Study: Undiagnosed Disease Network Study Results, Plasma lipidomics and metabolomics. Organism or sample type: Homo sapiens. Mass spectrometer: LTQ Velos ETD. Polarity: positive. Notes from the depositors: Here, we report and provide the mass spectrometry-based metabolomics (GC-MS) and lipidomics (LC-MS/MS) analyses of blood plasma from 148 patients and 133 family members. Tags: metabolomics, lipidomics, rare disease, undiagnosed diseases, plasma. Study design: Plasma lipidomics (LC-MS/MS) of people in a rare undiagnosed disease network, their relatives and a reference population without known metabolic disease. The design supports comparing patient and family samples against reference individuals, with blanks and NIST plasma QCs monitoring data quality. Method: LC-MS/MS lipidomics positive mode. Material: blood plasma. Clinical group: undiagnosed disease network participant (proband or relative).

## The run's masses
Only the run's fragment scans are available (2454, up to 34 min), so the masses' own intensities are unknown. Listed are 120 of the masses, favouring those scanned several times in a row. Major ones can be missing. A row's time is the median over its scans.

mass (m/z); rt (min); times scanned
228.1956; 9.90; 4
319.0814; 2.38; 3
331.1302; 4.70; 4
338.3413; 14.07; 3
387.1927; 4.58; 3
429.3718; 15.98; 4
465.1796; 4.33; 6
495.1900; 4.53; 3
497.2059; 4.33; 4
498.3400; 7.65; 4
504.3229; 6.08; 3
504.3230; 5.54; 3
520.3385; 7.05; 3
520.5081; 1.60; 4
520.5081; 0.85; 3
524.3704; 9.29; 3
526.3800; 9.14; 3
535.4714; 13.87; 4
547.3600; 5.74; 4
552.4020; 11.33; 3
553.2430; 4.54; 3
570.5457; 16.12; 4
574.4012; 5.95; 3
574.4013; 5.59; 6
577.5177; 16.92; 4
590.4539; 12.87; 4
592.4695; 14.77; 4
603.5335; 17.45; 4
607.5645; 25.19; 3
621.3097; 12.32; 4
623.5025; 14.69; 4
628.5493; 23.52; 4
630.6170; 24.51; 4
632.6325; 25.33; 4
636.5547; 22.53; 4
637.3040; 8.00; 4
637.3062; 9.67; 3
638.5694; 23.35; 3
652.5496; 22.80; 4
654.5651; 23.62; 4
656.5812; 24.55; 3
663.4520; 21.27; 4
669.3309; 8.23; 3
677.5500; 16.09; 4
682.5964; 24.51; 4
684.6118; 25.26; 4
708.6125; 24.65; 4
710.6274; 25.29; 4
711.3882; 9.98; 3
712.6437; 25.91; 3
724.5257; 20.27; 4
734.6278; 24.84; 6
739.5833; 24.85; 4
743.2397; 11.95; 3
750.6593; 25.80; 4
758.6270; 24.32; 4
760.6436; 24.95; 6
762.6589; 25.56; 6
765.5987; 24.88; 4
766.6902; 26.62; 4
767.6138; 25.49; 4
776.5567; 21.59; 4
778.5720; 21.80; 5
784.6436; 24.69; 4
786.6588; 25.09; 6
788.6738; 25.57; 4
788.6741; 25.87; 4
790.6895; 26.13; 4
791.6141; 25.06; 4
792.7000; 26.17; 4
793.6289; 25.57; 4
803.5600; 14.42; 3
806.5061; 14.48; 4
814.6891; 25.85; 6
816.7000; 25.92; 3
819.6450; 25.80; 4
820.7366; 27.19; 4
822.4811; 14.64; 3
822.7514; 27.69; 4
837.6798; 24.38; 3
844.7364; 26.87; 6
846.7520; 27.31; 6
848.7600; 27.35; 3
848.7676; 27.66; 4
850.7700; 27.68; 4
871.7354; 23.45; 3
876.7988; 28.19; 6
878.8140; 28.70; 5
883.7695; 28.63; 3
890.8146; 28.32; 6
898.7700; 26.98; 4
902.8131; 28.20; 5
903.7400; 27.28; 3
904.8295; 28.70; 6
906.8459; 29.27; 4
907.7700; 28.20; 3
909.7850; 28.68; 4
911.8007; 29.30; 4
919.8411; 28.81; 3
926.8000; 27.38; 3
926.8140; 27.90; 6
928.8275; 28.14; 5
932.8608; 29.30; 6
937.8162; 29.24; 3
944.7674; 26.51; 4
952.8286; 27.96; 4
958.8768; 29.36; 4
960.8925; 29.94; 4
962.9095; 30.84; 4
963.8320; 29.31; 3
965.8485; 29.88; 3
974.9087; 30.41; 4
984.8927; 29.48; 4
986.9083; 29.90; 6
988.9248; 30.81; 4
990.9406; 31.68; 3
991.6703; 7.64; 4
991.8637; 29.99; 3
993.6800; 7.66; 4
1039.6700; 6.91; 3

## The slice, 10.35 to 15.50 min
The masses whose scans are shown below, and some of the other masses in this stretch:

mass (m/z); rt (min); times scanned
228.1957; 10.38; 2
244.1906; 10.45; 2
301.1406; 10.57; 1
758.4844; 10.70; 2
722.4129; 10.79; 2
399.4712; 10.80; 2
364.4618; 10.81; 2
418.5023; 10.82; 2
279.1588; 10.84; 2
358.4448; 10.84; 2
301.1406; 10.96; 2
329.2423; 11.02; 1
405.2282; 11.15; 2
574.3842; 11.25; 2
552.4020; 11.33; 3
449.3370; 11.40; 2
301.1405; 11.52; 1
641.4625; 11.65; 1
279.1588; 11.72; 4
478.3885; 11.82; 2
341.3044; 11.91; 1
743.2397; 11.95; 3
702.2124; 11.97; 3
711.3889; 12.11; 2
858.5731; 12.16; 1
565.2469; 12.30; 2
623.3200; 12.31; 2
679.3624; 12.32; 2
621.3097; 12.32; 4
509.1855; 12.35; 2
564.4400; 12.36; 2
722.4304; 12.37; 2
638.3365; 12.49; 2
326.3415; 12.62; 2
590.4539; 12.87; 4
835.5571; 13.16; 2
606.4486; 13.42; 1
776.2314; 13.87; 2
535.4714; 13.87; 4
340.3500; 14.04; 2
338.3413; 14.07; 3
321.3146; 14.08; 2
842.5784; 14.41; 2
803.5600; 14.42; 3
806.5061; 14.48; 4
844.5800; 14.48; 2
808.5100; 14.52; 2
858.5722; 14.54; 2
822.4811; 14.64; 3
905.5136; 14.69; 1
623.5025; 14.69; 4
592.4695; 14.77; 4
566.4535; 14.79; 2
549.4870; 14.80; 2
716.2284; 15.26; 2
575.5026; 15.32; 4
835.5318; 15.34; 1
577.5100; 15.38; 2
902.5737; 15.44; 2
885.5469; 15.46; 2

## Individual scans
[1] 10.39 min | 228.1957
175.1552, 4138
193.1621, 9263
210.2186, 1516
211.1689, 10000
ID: The ion is C13H26NO2+. This scan alone may not settle the call.

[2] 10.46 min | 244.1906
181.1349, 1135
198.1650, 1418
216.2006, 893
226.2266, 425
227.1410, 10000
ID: Ion formula probably C13H26NO3+. Some main peaks are unassigned, so the spectrum may be mixed.

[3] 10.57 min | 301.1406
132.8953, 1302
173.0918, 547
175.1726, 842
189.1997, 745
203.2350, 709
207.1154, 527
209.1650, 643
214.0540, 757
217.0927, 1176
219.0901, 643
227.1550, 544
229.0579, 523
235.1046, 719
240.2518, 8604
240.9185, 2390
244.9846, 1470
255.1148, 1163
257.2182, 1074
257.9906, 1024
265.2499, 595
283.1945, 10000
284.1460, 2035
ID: The ion is C16H22NaO4+. This ion alone may not settle the call. Some main peaks are unassigned, so the spectrum may be mixed.

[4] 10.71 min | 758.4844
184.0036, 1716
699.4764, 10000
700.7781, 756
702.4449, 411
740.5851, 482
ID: Ion formula probably C44H64N5O6+. This ion alone may not settle the call.

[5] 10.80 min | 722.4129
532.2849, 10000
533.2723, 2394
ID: Ion formula probably C42H57N3NaO6+. This scan alone may not settle the call.

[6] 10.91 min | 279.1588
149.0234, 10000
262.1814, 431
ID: [M+H]+ of C16H22O4; a weak lead is Dibutyl phthalate, CCCCOC(=O)c1ccccc1C(=O)OCCCC or something close to it. Likely class: Benzene and substituted derivatives.
Peak formulas, by exact mass:
  149.0234: C8H5O3+

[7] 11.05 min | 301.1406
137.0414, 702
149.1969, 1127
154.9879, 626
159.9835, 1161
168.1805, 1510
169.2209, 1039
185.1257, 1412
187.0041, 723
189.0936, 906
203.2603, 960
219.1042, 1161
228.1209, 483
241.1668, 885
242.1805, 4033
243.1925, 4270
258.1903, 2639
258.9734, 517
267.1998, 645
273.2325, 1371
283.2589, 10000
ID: Ion formula probably C16H22NaO4+. This scan alone may not settle the call. Some main peaks are unassigned, so the spectrum may be mixed.

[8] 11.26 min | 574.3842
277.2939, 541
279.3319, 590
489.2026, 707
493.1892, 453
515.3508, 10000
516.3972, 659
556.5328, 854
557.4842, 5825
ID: Ion C28H58NNaO7P+, likely [M+Na]+ of C28H58NO7P; structure open. This scan alone may not settle the call.
Peak formulas, by exact mass:
  515.3508: C28H52O6P+
Candidates for C28H58NO7P [M+Na]+, with the chance of each:
  CC(C)CCCCCCCCCCCCCC(C)CC(=O)OCC(O)COP(=O)([O-])OCC[N+](C)(C)C, p=5%
  CCCCCCCCCCCCCCCCOC(C)(C)C(COP(=O)([O-])OCC[N+](C)(C)C)OC(C)=O, p=3%
  other, p=92%

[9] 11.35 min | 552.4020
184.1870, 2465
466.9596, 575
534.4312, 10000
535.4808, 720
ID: Comes out with scan 8, and the two masses fit one molecule, C28H58NO7P, as [M+Na]+ there and [M+H]+ here. The ion is then C28H59NO7P+.

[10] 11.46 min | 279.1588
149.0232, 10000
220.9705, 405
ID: [M+H]+ of C16H22O4; a weak lead is Dibutyl phthalate, CCCCOC(=O)c1ccccc1C(=O)OCCCC or something close to it.
Peak formulas, by exact mass:
  149.0232: C8H5O3+

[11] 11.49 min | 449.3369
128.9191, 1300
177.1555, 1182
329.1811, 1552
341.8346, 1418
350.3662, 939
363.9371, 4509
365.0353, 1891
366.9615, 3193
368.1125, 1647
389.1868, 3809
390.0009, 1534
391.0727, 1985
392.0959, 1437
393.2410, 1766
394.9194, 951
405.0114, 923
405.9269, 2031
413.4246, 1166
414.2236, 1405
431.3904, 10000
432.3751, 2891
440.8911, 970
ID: Ion formula probably C26H45N2O4+. This scan alone may not settle the call. Some main peaks are unassigned, so the spectrum may be mixed.

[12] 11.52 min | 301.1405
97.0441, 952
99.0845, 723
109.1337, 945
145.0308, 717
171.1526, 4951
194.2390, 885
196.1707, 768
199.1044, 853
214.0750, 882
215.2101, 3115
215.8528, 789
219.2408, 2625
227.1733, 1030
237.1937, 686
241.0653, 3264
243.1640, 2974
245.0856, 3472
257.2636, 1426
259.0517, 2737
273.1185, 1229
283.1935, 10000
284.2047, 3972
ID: Ion formula probably C16H22NaO4+. This scan alone may not settle the call. Some main peaks are unassigned, so the spectrum may be mixed.

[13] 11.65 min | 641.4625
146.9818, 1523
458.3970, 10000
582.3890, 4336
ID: Ion C33H67N2NaO6P+, likely [M+Na]+ of C33H67N2O6P; structure open.
Peak formulas, by exact mass:
  146.9818: C2H5NaO4P+
  582.3890: C30H58NNaO6P+

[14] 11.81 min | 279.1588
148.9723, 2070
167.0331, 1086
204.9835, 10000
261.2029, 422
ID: The ion is C16H23O4+. This scan alone may not settle the call. Some main peaks are unassigned, so the spectrum may be mixed.

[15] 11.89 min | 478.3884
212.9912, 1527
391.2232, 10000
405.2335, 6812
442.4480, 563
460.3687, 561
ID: Ion formula probably C29H52NO4+. This scan alone may not settle the call. Some main peaks are unassigned, so the spectrum may be mixed.

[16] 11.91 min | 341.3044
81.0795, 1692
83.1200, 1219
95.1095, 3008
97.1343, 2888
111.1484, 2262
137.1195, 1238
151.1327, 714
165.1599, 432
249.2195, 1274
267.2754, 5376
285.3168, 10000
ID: Ion formula probably C21H41O3+. This scan alone may not settle the call. Some main peaks are unassigned, so the spectrum may be mixed.

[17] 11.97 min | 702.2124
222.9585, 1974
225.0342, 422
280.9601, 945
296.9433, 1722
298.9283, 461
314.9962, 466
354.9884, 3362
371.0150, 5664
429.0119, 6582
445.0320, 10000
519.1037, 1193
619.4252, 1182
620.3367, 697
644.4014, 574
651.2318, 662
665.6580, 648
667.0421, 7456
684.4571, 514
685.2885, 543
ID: Reads as siloxane background ion. This scan alone may not settle the call.

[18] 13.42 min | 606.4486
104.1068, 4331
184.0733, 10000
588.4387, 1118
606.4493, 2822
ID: lysophosphatidylcholine; LPC 24:1; C32H64NO7P; [M+H]+.
Peak formulas, by exact mass:
  104.1068: C5H14NO+
  184.0733: C5H15NO4P+
  588.4387: C32H63NO6P+
  606.4493: C32H65NO7P+ (precursor)

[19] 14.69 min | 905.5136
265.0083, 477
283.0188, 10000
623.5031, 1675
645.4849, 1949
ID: [M+Na]+ of PI 38:6, C47H79O13P.
Peak formulas, by exact mass:
  265.0083: C6H11NaO8P+
  283.0188: C6H13NaO9P+

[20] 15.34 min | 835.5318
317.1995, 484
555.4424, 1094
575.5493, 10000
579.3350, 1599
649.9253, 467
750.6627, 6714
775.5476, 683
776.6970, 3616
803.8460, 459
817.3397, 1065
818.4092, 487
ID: Ion formula probably C48H76NaO10+.

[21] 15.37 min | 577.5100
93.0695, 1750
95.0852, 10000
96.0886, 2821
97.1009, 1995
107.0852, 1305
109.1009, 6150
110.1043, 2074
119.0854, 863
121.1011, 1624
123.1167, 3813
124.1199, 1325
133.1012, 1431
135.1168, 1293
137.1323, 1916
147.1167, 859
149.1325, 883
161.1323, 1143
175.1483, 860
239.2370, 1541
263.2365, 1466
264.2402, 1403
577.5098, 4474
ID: By mass alone: 161.1323 C12H17+, 149.1325 C11H17+, 147.1167 C11H15+, 137.1323 C10H17+, 135.1168 C10H15+, 133.1012 C10H13+, 123.1167 C9H15+, 121.1011 C9H13+, 119.0854 C9H11+, 109.1009 C8H13+, 107.0852 C8H11+, 97.1009 C7H13+, 95.0852 C7H11+, 93.0695 C7H9+.

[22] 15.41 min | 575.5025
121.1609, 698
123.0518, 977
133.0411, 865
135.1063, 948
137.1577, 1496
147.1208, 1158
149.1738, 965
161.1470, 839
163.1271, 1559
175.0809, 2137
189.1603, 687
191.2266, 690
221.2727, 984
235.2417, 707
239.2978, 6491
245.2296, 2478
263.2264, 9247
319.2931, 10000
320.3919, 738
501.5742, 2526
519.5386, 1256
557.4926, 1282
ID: Ion formula probably C37H67O4+. Some main peaks are unassigned, so the spectrum may be mixed.

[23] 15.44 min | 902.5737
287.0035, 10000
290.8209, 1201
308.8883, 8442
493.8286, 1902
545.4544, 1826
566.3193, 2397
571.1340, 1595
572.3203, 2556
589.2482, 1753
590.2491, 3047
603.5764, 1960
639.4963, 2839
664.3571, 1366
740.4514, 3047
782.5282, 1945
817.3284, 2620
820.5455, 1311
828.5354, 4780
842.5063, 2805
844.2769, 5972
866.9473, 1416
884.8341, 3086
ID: Ion formula probably C47H85NO13P+. This ion alone may not settle the call.

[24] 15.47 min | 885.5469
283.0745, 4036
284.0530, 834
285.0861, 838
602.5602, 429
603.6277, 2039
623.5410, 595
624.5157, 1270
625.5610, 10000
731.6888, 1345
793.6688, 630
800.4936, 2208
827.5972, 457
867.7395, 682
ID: The ion is C47H82O13P+. This scan alone may not settle the call.

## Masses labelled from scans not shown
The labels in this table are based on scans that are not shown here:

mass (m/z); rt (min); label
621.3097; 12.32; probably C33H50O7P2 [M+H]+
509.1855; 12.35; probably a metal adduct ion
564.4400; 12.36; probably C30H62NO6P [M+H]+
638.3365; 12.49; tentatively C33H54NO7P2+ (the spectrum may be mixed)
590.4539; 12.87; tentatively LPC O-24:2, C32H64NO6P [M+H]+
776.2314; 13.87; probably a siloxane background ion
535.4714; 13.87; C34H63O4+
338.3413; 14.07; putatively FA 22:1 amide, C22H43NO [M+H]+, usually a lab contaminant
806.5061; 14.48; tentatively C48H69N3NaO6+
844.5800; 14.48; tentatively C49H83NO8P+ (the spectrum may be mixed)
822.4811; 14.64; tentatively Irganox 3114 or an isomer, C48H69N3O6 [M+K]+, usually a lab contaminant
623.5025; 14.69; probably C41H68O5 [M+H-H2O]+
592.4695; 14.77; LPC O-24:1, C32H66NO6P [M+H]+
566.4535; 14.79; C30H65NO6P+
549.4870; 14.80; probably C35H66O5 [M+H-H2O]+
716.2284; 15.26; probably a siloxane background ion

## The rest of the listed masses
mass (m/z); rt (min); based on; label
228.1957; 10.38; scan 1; probably C13H26NO2+
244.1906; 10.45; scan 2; tentatively C13H26NO3+ (the spectrum may be mixed)
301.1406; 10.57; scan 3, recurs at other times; probably C16H22NaO4+ (the spectrum may be mixed) (perhaps background, or a peak's tail)
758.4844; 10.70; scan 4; tentatively C44H64N5O6+
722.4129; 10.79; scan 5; tentatively C42H57N3NaO6+
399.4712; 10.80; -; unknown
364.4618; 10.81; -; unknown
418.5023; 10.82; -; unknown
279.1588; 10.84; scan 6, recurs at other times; tentatively Dibutyl phthalate or an isomer, C16H22O4 [M+H]+, usually a lab contaminant (perhaps background, or a peak's tail)
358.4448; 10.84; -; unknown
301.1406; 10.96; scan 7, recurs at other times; tentatively C16H22NaO4+ (the spectrum may be mixed) (perhaps background, or a peak's tail)
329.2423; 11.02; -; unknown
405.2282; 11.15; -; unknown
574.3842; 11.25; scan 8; probably C28H58NO7P [M+Na]+
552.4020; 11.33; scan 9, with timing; probably [M+H]+ of the molecule that gives 574.3842 (C28H58NO7P)
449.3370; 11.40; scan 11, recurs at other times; tentatively C26H45N2O4+ (the spectrum may be mixed) (perhaps background, or a peak's tail)
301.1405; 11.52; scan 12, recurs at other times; tentatively C16H22NaO4+ (the spectrum may be mixed) (perhaps background, or a peak's tail)
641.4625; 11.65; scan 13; probably C33H67N2O6P [M+Na]+
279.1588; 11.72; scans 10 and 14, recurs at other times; tentatively Dibutyl phthalate or an isomer, C16H22O4 [M+H]+, usually a lab contaminant (perhaps background, or a peak's tail)
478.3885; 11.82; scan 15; tentatively C29H52NO4+ (the spectrum may be mixed)
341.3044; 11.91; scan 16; tentatively C21H41O3+ (the spectrum may be mixed)
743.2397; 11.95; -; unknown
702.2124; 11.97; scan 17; probably a siloxane background ion
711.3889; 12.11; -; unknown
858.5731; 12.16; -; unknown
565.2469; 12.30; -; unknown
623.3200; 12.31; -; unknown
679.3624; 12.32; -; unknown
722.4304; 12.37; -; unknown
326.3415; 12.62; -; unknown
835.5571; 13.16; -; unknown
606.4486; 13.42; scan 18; LPC 24:1, C32H64NO7P [M+H]+
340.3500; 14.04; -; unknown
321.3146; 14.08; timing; probably [M+H-NH3]+ of the molecule that gives 338.3413 (putatively FA 22:1 amide), usually a lab contaminant
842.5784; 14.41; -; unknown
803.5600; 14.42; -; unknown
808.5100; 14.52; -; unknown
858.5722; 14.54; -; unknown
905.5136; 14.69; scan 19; PI 38:6, C47H79O13P [M+Na]+
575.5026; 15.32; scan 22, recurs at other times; tentatively C37H67O4+ (the spectrum may be mixed) (perhaps background, or a peak's tail)
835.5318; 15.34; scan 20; tentatively C48H76NaO10+
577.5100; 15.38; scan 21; unknown
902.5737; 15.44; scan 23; tentatively C47H85NO13P+
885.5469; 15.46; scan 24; probably C47H82O13P+

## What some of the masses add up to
- At 11.25 min, 2 masses probably come from one molecule, C28H58NO7P: 574.3842 [M+Na]+ and 552.4020 [M+H]+.
- At 14.07 min, 2 masses probably come from one molecule, putatively FA 22:1 amide (C22H43NO), usually a lab contaminant: 338.3413 [M+H]+ and 321.3146 [M+H-NH3]+.